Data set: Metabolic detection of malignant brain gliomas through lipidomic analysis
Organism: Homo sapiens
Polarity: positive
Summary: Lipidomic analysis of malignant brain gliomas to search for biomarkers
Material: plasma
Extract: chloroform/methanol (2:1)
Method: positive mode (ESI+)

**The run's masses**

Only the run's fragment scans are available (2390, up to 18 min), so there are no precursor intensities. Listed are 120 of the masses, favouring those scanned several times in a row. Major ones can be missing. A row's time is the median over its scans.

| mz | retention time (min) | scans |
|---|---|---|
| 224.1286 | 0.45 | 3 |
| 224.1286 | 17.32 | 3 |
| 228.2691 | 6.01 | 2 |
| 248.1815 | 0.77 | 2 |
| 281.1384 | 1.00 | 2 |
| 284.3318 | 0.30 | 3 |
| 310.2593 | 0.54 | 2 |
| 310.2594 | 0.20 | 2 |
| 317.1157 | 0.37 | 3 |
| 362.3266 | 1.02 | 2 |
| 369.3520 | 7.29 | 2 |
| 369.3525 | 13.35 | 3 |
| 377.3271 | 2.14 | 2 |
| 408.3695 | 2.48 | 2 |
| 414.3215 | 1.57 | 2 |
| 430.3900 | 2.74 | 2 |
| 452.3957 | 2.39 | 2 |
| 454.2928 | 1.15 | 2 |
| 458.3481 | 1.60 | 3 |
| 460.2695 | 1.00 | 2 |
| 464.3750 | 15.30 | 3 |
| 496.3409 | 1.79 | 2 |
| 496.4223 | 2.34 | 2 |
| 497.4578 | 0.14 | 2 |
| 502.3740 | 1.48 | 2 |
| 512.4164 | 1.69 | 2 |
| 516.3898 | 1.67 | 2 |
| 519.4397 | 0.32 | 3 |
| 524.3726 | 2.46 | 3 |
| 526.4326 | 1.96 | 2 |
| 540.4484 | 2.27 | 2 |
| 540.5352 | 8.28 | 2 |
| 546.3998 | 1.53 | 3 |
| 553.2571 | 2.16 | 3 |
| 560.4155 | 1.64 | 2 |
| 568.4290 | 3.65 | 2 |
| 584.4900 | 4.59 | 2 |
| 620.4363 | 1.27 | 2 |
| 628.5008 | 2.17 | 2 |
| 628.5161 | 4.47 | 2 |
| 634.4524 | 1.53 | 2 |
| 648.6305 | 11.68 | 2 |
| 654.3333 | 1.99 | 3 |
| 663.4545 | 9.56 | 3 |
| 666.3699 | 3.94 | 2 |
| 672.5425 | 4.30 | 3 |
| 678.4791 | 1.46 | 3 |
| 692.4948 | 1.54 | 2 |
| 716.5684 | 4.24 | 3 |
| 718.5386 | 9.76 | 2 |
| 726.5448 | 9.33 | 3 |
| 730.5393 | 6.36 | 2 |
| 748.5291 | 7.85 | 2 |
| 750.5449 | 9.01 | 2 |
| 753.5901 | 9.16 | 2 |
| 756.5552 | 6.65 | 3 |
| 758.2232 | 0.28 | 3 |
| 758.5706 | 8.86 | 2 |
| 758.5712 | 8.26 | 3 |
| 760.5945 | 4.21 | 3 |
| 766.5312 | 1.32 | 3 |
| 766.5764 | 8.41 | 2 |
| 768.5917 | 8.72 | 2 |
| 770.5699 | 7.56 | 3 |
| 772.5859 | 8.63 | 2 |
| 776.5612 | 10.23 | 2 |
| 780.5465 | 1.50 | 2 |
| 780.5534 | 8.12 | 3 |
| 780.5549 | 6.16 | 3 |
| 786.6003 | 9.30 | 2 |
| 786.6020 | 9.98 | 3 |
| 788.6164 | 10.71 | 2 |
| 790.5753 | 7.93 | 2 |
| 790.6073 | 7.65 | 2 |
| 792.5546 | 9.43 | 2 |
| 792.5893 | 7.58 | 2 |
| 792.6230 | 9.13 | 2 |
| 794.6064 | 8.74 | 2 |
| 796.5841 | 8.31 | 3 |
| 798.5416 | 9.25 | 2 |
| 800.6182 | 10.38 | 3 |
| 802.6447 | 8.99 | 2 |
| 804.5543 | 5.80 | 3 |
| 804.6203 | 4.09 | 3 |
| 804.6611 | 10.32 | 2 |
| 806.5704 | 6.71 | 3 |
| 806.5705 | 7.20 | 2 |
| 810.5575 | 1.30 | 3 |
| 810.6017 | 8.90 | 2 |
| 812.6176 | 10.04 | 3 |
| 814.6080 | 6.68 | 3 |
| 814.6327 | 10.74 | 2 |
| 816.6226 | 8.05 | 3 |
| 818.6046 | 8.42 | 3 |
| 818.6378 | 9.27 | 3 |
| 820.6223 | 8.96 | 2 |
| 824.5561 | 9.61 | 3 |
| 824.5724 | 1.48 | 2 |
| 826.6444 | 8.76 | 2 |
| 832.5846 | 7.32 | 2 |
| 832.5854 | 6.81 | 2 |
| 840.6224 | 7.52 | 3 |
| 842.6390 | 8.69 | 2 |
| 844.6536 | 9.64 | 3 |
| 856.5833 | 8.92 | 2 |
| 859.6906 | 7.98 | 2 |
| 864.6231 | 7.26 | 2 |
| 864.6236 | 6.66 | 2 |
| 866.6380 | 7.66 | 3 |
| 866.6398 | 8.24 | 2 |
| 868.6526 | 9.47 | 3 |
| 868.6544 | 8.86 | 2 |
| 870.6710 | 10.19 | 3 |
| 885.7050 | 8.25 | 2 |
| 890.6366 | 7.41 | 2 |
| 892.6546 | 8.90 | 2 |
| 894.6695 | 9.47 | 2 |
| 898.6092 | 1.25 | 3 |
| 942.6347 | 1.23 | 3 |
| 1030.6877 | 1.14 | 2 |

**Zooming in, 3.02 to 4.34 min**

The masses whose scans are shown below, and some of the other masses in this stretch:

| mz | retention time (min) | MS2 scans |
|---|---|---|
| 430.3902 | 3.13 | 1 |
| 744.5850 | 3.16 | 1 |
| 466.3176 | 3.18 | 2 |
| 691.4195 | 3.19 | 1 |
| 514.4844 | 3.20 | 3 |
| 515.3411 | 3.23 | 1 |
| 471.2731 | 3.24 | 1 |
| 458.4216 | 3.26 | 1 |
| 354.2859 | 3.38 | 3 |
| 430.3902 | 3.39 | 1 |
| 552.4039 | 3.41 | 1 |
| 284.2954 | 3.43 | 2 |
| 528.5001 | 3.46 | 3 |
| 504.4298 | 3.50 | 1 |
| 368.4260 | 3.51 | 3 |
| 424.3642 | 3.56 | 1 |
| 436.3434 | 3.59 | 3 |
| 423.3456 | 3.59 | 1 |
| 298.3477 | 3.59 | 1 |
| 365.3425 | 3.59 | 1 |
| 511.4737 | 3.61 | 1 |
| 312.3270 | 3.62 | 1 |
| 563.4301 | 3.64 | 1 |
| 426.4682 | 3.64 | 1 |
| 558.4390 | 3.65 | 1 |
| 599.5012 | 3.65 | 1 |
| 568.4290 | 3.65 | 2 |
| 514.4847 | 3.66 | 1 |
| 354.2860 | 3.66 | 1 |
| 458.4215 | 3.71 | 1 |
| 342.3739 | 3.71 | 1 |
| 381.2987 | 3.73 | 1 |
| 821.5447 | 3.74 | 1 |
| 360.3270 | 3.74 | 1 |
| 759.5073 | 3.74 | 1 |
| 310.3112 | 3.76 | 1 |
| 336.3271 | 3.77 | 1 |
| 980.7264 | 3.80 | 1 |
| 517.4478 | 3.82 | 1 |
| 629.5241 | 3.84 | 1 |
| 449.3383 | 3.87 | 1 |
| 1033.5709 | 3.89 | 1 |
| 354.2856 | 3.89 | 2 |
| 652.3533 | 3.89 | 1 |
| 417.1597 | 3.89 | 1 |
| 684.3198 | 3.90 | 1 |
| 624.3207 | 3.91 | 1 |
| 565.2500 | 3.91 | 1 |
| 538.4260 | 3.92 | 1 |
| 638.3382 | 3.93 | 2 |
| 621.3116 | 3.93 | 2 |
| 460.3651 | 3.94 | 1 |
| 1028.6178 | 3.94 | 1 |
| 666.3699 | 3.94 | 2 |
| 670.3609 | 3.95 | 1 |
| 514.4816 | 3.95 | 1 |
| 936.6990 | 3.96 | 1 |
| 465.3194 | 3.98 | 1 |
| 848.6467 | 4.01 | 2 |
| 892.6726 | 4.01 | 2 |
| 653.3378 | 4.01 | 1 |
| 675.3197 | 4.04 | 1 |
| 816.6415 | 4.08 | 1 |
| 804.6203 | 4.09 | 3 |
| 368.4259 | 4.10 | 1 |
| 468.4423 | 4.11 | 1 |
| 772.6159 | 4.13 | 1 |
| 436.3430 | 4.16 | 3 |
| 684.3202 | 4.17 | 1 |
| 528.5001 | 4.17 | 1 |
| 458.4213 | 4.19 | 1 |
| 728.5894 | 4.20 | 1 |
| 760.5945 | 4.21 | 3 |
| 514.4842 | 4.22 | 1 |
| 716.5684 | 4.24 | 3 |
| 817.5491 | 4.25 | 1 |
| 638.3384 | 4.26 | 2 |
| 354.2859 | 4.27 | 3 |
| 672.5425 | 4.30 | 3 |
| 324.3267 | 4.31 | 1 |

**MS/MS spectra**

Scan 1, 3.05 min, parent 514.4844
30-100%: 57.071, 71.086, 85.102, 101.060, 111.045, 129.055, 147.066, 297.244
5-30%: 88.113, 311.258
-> Ion formula C31H64NO4+; adduct and structure open. Estimated probability 1.00.

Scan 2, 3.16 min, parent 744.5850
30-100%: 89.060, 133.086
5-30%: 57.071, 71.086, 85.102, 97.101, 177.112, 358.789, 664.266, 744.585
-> [M+NH4]+ of C38H78O12; a weak lead is CCCCCCCCCCCCCCCCOCCOCCOCCOCCOCCOCCOCCOCCOCCOCCOCCO or something close to it. Estimated probability 0.63. Class: Organooxygen compounds.

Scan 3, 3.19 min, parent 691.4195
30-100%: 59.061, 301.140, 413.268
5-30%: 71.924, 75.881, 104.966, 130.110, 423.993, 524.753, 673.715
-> Ion formula probably C40H60NaO8+. This scan alone may not settle the call.

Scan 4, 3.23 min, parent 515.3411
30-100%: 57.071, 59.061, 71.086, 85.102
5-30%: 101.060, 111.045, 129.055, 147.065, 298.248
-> Fragments with one fitting formula: 129.055 C6H9O3+, 85.102 C6H13+, 71.086 C5H11+, 59.061 C2H7N2+, 57.071 C4H9+. No confident formula. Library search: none.

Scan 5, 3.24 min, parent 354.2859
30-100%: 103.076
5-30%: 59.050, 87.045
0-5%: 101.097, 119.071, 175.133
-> Fragments: 103.076 C5H11O2+, 59.050 C3H7O+. Likely formula C17H36O6 ([M+NH4]+, ion C17H40NO6+). Estimated probability 0.95. Class: Organooxygen compounds.
Ranked candidates for C17H36O6 [M+NH4]+:
0.42 CCCCOCCOCCOCOCCOCCOCCCC
0.58 something else

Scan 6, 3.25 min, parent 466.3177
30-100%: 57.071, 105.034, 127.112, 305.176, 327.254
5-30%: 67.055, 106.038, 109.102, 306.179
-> Likely formula C26H40O6 ([M+NH4]+, ion C26H44NO6+). Estimated probability 1.00. Class: Benzene and substituted derivatives.
Ranked candidates for C26H40O6 [M+NH4]+:
0.49 2,3-di(octanoyloxy)propyl benzoate, CCCCCCCC(=O)OCC(COC(=O)c1ccccc1)OC(=O)CCCCCCC
0.04 CCCCCCCC(=O)OCC(COC(=O)CCCCCCC)OC(=O)c1ccccc1 (in silico)
0.47 something else

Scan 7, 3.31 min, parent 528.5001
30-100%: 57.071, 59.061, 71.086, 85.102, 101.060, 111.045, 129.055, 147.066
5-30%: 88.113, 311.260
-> Fragment formulas: 147.066 C6H11O4+, 85.102 C6H13+, 71.086 C5H11+, 57.071 C4H9+. Ion formula C32H66NO4+; adduct and structure open. Estimated probability 0.95.

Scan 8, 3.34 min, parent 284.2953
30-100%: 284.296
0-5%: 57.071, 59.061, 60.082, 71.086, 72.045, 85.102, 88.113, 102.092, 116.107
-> Likely formula C18H37NO ([M+H]+, ion C18H38NO+). Estimated probability 0.87. Class: Fatty Acyls.
Ranked candidates for C18H37NO [M+H]+:
0.41 N,N-dimethylhexadecanamide, CCCCCCCCCCCCCCCC(=O)N(C)C
0.59 something else

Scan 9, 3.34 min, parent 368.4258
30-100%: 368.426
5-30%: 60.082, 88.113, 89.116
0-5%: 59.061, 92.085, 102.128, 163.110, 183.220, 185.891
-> Ion formula C25H54N+; adduct and structure open. Estimated probability 0.95. Class: Organonitrogen compounds.
Ranked candidates for C25H54N [M]+:
0.14 docosyl(trimethyl)azanium, CCCCCCCCCCCCCCCCCCCCCC[N+](C)(C)C
0.05 diethyl-icosyl-methylazanium, CCCCCCCCCCCCCCCCCCCC[N+](C)(CC)CC
0.81 something else

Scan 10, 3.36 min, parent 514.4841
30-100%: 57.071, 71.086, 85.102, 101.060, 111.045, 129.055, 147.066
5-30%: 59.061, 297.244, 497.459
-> Ion formula C31H64NO4+; adduct and structure open. Estimated probability 1.00. Class: Fatty Acyls.

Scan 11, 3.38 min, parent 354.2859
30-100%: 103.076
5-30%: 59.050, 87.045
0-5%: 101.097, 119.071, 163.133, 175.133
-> Fragment formulas: 103.076 C5H11O2+, 87.045 C4H7O2+, 59.050 C3H7O+. Likely formula C17H36O6 ([M+NH4]+, ion C17H40NO6+). Estimated probability 0.95. Class: Organooxygen compounds.
Ranked candidates for C17H36O6 [M+NH4]+:
0.42 CCCCOCCOCCOCOCCOCCOCCCC
0.58 something else

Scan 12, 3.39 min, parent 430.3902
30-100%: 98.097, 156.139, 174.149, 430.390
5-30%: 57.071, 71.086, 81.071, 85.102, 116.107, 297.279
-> Assigned product ions: 297.279 C19H37O2+, 174.149 C9H20NO2+, 156.139 C9H18NO+, 116.107 C6H14NO+, 98.097 C6H12N+, 57.071 C4H9+. Likely formula C25H51NO4 ([M+H]+, ion C25H52NO4+). Estimated probability 0.96. Class: Fatty Acyls.
Ranked candidates for C25H51NO4 [M+H]+:
0.19 CCCCCCCCCCCCCCCC(=O)OC(C)CN(CC(C)O)CC(C)O (in silico)
0.81 something else

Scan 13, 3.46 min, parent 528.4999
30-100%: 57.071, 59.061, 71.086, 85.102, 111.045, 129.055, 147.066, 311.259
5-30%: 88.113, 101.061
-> Peaks explained: 85.102 C6H13+, 71.086 C5H11+, 57.071 C4H9+. Likely formula C32H62O4 ([M+NH4]+, ion C32H66NO4+). Estimated probability 0.91.
Ranked candidates for C32H62O4 [M+NH4]+:
0.16 bis(11-methyldodecyl) hexanedioate, CC(C)CCCCCCCCCCOC(=O)CCCCC(=O)OCCCCCCCCCCC(C)C
0.12 ditridecyl hexanedioate, CCCCCCCCCCCCCOC(=O)CCCCC(=O)OCCCCCCCCCCCCC
0.72 something else

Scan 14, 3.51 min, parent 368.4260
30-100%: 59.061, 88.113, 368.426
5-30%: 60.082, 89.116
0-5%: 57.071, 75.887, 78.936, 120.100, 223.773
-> Peaks explained: 88.113 C5H14N+, 60.082 C3H10N+, 57.071 C4H9+. Likely formula C25H54N ([M]+, ion C25H54N+). Estimated probability 0.70.
Ranked candidates for C25H54N [M]+:
0.13 diethyl-icosyl-methylazanium, CCCCCCCCCCCCCCCCCCCC[N+](C)(CC)CC
0.09 docosyl(trimethyl)azanium, CCCCCCCCCCCCCCCCCCCCCC[N+](C)(C)C
0.06 icosyl-dimethyl-propylazanium, CCCCCCCCCCCCCCCCCCCC[N+](C)(C)CCC
0.72 something else

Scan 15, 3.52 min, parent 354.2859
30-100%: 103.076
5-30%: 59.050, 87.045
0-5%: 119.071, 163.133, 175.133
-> Likely formula C17H36O6 ([M+NH4]+, ion C17H40NO6+). Estimated probability 0.95. Class: Organooxygen compounds.
Ranked candidates for C17H36O6 [M+NH4]+:
0.42 CCCCOCCOCCOCOCCOCCOCCCC
0.58 something else

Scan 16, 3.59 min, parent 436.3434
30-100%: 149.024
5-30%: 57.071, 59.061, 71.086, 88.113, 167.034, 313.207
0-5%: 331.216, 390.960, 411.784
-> Likely formula C26H42O4 ([M+NH4]+, ion C26H46NO4+). Estimated probability 0.93.

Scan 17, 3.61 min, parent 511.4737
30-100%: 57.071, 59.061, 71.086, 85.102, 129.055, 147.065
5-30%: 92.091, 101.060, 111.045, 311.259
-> Assigned ions: 71.086 C5H11+, 57.071 C4H9+. Ion formula C32H63O4+; adduct and structure open. Estimated probability 0.98. Class: Fatty Acyls.

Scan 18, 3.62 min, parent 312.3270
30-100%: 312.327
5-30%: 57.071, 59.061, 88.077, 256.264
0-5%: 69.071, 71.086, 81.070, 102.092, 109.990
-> Assigned ions: 256.264 C16H34NO+, 88.077 C4H10NO+, 71.086 C5H11+, 57.071 C4H9+. Likely formula C20H41NO ([M+H]+, ion C20H42NO+). Estimated probability 0.99. Class: Fatty Acyls.
Ranked candidates for C20H41NO [M+H]+:
0.14 N-butylhexadecanamide, CCCCCCCCCCCCCCCC(=O)NCCCC
0.13 Palmitamide, N-isobutyl-, CCCCCCCCCCCCCCCC(=O)NCC(C)C
0.73 something else

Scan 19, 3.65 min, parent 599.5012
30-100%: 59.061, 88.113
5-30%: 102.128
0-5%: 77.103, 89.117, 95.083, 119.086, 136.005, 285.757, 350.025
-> Fragments with one fitting formula: 102.128 C6H16N+, 88.113 C5H14N+, 59.061 C2H7N2+. Formula candidates: C34H67N2O6+ 0.68. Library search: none.

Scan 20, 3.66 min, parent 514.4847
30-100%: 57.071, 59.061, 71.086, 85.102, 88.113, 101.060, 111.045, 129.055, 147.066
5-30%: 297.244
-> Ion formula C31H64NO4+; adduct and structure open. Estimated probability 1.00. Class: Fatty Acyls.

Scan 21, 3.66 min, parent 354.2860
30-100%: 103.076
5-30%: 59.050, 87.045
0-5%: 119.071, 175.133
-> Peaks explained: 103.076 C5H11O2+, 87.045 C4H7O2+, 59.050 C3H7O+. Likely formula C17H36O6 ([M+NH4]+, ion C17H40NO6+). Estimated probability 0.95. Class: Organooxygen compounds.
Ranked candidates for C17H36O6 [M+NH4]+:
0.42 CCCCOCCOCCOCOCCOCCOCCCC
0.58 something else

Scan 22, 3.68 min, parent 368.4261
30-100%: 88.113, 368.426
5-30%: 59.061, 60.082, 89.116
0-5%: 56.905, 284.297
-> Ion formula C25H54N+; adduct and structure open. Estimated probability 0.95. Class: Organonitrogen compounds.
Ranked candidates for C25H54N [M]+:
0.14 docosyl(trimethyl)azanium, CCCCCCCCCCCCCCCCCCCCCC[N+](C)(C)C
0.05 diethyl-icosyl-methylazanium, CCCCCCCCCCCCCCCCCCCC[N+](C)(CC)CC
0.81 something else

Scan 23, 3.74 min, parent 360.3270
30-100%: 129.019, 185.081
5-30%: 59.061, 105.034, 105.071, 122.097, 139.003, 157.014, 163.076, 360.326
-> Fragment formulas: 122.097 C8H12N+, 105.071 C8H9+, 105.034 C7H5O+. Ion formula C24H42NO+; adduct and structure open. Much of the strong signal is not assigned to this ion.

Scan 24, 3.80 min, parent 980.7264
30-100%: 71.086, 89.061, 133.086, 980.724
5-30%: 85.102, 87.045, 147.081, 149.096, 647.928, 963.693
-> Fragments with one fitting formula: 133.086 C6H13O3+, 89.061 C4H9O2+, 87.045 C4H7O2+, 85.102 C6H13+, 71.086 C5H11+. No confident formula. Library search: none.

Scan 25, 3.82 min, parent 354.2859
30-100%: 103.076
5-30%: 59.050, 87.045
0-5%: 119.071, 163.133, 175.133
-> Fragment formulas: 103.076 C5H11O2+, 59.050 C3H7O+. Likely formula C17H36O6 ([M+NH4]+, ion C17H40NO6+). Estimated probability 0.95.
Ranked candidates for C17H36O6 [M+NH4]+:
0.42 CCCCOCCOCCOCOCCOCCOCCCC
0.58 something else

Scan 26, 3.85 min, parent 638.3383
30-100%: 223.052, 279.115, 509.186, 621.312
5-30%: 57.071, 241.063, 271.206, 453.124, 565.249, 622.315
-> Assigned product ions: 621.312 C33H51O7P2+, 565.249 C29H43O7P2+, 509.186 C25H35O7P2+, 453.124 C21H27O7P2+, 223.052 C11H12O3P+, 57.071 C4H9+. Tentatively CC(C)(C)c1ccc(OP2OCC3(CO2)COP(=O)(Oc2ccc(C(C)(C)C)cc2C(C)(C)C)OC3)c(C(C)(C)C)c1 (C33H50O7P2, [M+NH4]+). Estimated probability 0.55.
Ranked candidates for C33H50O7P2 [M+NH4]+:
0.55 CC(C)(C)c1ccc(OP2OCC3(CO2)COP(=O)(Oc2ccc(C(C)(C)C)cc2C(C)(C)C)OC3)c(C(C)(C)C)c1
0.45 something else

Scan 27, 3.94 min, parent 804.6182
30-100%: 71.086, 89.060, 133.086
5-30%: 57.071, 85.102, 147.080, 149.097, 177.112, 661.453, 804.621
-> Peaks explained: 661.453 C35H65O11+, 149.097 C10H13O+, 147.080 C10H11O+, 85.102 C6H13+, 71.086 C5H11+, 57.071 C4H9+. Likely formula C44H82O11 ([M+NH4]+, ion C44H86NO11+). Estimated probability 0.91.
Ranked candidates for C44H82O11 [M+NH4]+:
0.44 CCCCCCCCCCCCCCCCCCc1ccc(OCCOCCOCCOCCOCCOCCOCCOCCOCCOCCO)cc1
0.56 something else

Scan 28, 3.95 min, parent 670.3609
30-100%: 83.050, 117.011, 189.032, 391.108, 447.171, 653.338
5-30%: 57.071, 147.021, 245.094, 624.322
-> Precursor loses NH3 to 653.338, C2H6O to 624.322. Fragments with one fitting formula: 83.050 C5H7O+, 57.071 C4H9+. No confident formula. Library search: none.

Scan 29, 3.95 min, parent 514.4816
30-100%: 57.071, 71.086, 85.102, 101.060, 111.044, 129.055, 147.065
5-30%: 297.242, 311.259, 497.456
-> Likely formula C31H60O4 ([M+NH4]+, ion C31H64NO4+). Estimated probability 0.99. Class: Fatty Acyls.
Ranked candidates for C31H60O4 [M+NH4]+:
0.11 1-O-dodecyl 6-O-tridecyl hexanedioate, CCCCCCCCCCCCCOC(=O)CCCCC(=O)OCCCCCCCCCCCC
0.04 CC(C)CCCCCCCCCCOC(=O)CCCCC(=O)OCCCCCCCCCC(C)C (in silico)
0.85 something else

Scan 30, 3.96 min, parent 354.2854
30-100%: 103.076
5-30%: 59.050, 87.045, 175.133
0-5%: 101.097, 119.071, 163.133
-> Likely formula C17H36O6 ([M+NH4]+, ion C17H40NO6+). Estimated probability 0.95. Class: Organooxygen compounds.
Ranked candidates for C17H36O6 [M+NH4]+:
0.42 CCCCOCCOCCOCOCCOCCOCCCC
0.58 something else

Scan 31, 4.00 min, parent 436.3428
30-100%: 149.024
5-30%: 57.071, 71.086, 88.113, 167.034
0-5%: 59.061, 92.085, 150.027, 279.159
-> Ion formula C26H46NO4+; adduct and structure open. Estimated probability 1.00. Class: Benzene and substituted derivatives.

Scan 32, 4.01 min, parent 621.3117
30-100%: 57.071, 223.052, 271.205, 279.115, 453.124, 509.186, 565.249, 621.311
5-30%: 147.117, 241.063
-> Comes out with scan 26, and together they fit one molecule, C33H50O7P2, as [M+NH4]+ there and [M+H]+ here. The ion is then C33H51O7P2+.

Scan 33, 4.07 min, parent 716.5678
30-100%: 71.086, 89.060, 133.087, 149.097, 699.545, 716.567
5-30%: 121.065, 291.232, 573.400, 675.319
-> Ion formula C40H78NO9+; adduct and structure open. Estimated probability 0.93. Class: Phenol ethers.

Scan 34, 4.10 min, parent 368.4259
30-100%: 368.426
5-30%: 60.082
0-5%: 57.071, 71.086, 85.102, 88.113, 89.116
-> Peaks explained: 88.113 C5H14N+, 60.082 C3H10N+. Ion formula C25H54N+; adduct and structure open. Estimated probability 0.95. Class: Organonitrogen compounds.

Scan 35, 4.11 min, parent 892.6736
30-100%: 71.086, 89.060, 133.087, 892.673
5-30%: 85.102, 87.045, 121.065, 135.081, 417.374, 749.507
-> Likely formula C48H90O13 ([M+NH4]+, ion C48H94NO13+). Estimated probability 0.91.

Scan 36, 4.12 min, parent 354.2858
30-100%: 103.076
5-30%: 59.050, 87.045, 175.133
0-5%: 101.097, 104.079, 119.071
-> Likely formula C17H36O6 ([M+NH4]+, ion C17H40NO6+). Estimated probability 0.95. Class: Organooxygen compounds.
Ranked candidates for C17H36O6 [M+NH4]+:
0.42 CCCCOCCOCCOCOCCOCCOCCCC
0.58 something else

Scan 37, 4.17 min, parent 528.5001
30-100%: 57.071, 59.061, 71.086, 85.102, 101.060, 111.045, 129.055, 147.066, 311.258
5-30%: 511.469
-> Likely formula C32H62O4 ([M+NH4]+, ion C32H66NO4+). Estimated probability 0.90.
Ranked candidates for C32H62O4 [M+NH4]+:
0.16 bis(11-methyldodecyl) hexanedioate, CC(C)CCCCCCCCCCOC(=O)CCCCC(=O)OCCCCCCCCCCC(C)C
0.12 ditridecyl hexanedioate, CCCCCCCCCCCCCOC(=O)CCCCC(=O)OCCCCCCCCCCCCC
0.72 something else

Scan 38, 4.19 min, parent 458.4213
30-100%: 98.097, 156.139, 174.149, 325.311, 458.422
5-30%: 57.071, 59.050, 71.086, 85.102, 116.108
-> Ion formula C27H56NO4+; adduct and structure open. Estimated probability 0.97. Class: Fatty Acyls.
Ranked candidates for C27H55NO4 [M+H]+:
0.12 CCCCCCCCCCCCCCCCCC(=O)OC(C)CN(CC(C)O)CC(C)O (in silico)
0.88 something else

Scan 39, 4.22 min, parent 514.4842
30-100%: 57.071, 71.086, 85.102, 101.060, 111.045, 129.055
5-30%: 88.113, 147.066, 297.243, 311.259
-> Assigned ions: 71.086 C5H11+, 57.071 C4H9+. Ion formula C31H64NO4+; adduct and structure open. Estimated probability 1.00. Class: Fatty Acyls.

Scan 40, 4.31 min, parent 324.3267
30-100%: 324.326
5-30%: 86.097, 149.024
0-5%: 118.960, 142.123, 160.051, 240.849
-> [M+H]+ of C21H41NO; a weak lead is 1-piperidin-1-ylhexadecan-1-one, CCCCCCCCCCCCCCCC(=O)N1CCCCC1 or something close to it. Estimated probability 0.53.

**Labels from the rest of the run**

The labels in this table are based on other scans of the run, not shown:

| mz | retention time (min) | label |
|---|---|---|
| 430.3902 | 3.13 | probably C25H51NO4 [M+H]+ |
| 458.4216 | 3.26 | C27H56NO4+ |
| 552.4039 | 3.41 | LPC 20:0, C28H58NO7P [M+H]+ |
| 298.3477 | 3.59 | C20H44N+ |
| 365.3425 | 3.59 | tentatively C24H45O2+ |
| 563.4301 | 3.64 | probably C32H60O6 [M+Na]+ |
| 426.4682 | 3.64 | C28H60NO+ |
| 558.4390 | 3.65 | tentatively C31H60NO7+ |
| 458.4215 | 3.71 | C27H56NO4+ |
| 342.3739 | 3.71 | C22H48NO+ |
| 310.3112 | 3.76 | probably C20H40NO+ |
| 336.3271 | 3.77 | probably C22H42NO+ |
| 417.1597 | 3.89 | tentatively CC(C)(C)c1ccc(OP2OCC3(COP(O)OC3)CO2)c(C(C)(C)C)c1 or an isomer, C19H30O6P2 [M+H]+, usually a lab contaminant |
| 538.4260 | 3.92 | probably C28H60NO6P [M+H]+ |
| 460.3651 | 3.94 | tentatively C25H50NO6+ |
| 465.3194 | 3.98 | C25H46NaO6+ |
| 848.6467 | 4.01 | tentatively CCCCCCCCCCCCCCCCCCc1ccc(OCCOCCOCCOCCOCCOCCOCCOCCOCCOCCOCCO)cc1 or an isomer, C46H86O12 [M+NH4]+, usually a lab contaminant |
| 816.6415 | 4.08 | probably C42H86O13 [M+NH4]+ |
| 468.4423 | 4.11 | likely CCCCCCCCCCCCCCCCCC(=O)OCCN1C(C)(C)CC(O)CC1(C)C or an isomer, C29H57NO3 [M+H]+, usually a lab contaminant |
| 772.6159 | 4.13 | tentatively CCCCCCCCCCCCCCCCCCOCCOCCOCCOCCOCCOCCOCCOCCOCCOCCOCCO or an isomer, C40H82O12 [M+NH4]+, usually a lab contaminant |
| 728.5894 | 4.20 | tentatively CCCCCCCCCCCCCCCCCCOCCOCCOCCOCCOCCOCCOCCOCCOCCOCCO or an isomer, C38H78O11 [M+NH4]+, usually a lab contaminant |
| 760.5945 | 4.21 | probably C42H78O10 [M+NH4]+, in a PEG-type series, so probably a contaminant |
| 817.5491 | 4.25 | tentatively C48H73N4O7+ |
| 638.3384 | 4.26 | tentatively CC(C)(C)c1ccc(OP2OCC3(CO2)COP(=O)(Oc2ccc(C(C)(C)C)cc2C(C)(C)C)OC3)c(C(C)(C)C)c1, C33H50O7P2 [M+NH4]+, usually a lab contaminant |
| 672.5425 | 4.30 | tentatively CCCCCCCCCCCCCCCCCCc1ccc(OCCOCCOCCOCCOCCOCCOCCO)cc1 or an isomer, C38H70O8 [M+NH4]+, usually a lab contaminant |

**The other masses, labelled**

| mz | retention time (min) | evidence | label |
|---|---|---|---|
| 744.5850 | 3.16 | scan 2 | tentatively CCCCCCCCCCCCCCCCOCCOCCOCCOCCOCCOCCOCCOCCOCCOCCOCCO or an isomer, C38H78O12 [M+NH4]+, usually a lab contaminant |
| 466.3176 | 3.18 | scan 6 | probably C26H40O6 [M+NH4]+ |
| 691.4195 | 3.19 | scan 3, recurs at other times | tentatively C40H60NaO8+ (perhaps background, or a peak's tail) |
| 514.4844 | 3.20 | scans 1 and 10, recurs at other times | C31H64NO4+ (perhaps background, or a peak's tail) |
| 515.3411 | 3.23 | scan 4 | unlabelled |
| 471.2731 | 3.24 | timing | probably [M+Na]+ of the molecule that gives 466.3176 (C26H40O6) |
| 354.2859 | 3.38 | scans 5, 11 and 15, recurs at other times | probably C17H36O6 [M+NH4]+ (perhaps background, or a peak's tail) |
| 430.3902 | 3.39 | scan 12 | probably C25H51NO4 [M+H]+ |
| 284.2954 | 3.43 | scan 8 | probably C18H37NO [M+H]+ |
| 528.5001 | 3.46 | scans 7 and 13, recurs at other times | probably C32H62O4 [M+NH4]+ (perhaps background, or a peak's tail) |
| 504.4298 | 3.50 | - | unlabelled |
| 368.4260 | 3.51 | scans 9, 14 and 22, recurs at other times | probably C25H54N [M]+ (perhaps background, or a peak's tail) |
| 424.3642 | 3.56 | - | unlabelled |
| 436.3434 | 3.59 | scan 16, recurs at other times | probably C26H42O4 [M+NH4]+ (perhaps background, or a peak's tail) |
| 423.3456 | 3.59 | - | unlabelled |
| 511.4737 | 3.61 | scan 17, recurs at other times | C32H63O4+ (perhaps background, or a peak's tail) |
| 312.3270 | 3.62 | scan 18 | probably C20H41NO [M+H]+ |
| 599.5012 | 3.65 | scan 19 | unlabelled |
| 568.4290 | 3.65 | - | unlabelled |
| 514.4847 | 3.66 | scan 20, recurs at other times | C31H64NO4+ (perhaps background, or a peak's tail) |
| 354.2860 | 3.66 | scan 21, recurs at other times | probably C17H36O6 [M+NH4]+ (perhaps background, or a peak's tail) |
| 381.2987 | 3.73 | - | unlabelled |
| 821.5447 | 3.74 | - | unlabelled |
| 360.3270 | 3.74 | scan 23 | probably C24H42NO+ (the spectrum may be mixed) |
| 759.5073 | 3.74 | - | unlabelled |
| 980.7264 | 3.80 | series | likely a PEG-type polymer or detergent, in a series with steps of C2H4O |
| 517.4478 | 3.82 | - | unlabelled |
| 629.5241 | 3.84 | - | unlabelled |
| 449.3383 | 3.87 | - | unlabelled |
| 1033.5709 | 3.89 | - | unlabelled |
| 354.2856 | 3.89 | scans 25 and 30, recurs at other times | probably C17H36O6 [M+NH4]+ (perhaps background, or a peak's tail) |
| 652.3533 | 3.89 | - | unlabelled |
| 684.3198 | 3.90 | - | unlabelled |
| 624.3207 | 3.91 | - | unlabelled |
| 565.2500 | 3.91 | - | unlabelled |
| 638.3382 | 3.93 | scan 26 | tentatively CC(C)(C)c1ccc(OP2OCC3(CO2)COP(=O)(Oc2ccc(C(C)(C)C)cc2C(C)(C)C)OC3)c(C(C)(C)C)c1, C33H50O7P2 [M+NH4]+, usually a lab contaminant |
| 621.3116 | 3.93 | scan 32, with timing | probably [M+H]+ of the molecule that gives 638.3382 (C33H50O7P2), usually a lab contaminant |
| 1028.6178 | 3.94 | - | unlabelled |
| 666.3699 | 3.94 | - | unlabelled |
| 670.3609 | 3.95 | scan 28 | unlabelled |
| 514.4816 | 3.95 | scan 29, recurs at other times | probably C31H60O4 [M+NH4]+ (perhaps background, or a peak's tail) |
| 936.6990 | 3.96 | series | likely a PEG-type polymer or detergent, in a series with steps of C2H4O |
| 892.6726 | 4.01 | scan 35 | probably C48H90O13 [M+NH4]+, in a PEG-type series, so probably a contaminant |
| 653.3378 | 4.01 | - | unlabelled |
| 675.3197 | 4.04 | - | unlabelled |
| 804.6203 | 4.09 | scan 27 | probably C44H82O11 [M+NH4]+, in a PEG-type series, so probably a contaminant |
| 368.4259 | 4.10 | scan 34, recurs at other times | C25H54N+ (perhaps background, or a peak's tail) |
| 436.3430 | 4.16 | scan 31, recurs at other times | C26H46NO4+ (perhaps background, or a peak's tail) |
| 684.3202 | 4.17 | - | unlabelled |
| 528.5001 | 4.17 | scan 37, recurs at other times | probably C32H62O4 [M+NH4]+ (perhaps background, or a peak's tail) |
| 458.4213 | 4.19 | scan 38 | C27H56NO4+ |
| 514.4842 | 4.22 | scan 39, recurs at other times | C31H64NO4+ (perhaps background, or a peak's tail) |
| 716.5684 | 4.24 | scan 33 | C40H78NO9+, in a PEG-type series, so probably a contaminant |
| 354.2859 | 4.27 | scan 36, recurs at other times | probably C17H36O6 [M+NH4]+ (perhaps background, or a peak's tail) |
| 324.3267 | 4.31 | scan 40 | tentatively 1-piperidin-1-ylhexadecan-1-one or an isomer, C21H41NO [M+H]+ |

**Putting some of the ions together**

- At 3.18 min, 2 masses probably come from one molecule, C26H40O6: 466.3176 [M+NH4]+ and 471.2731 [M+Na]+.
- At 3.93 min, 2 masses probably come from one molecule, tentatively CC(C)(C)c1ccc(OP2OCC3(CO2)COP(=O)(Oc2ccc(C(C)(C)C)cc2C(C)(C)C)OC3)c(C(C)(C)C)c1 (C33H50O7P2), usually a lab contaminant: 638.3382 [M+NH4]+ and 621.3116 [M+H]+.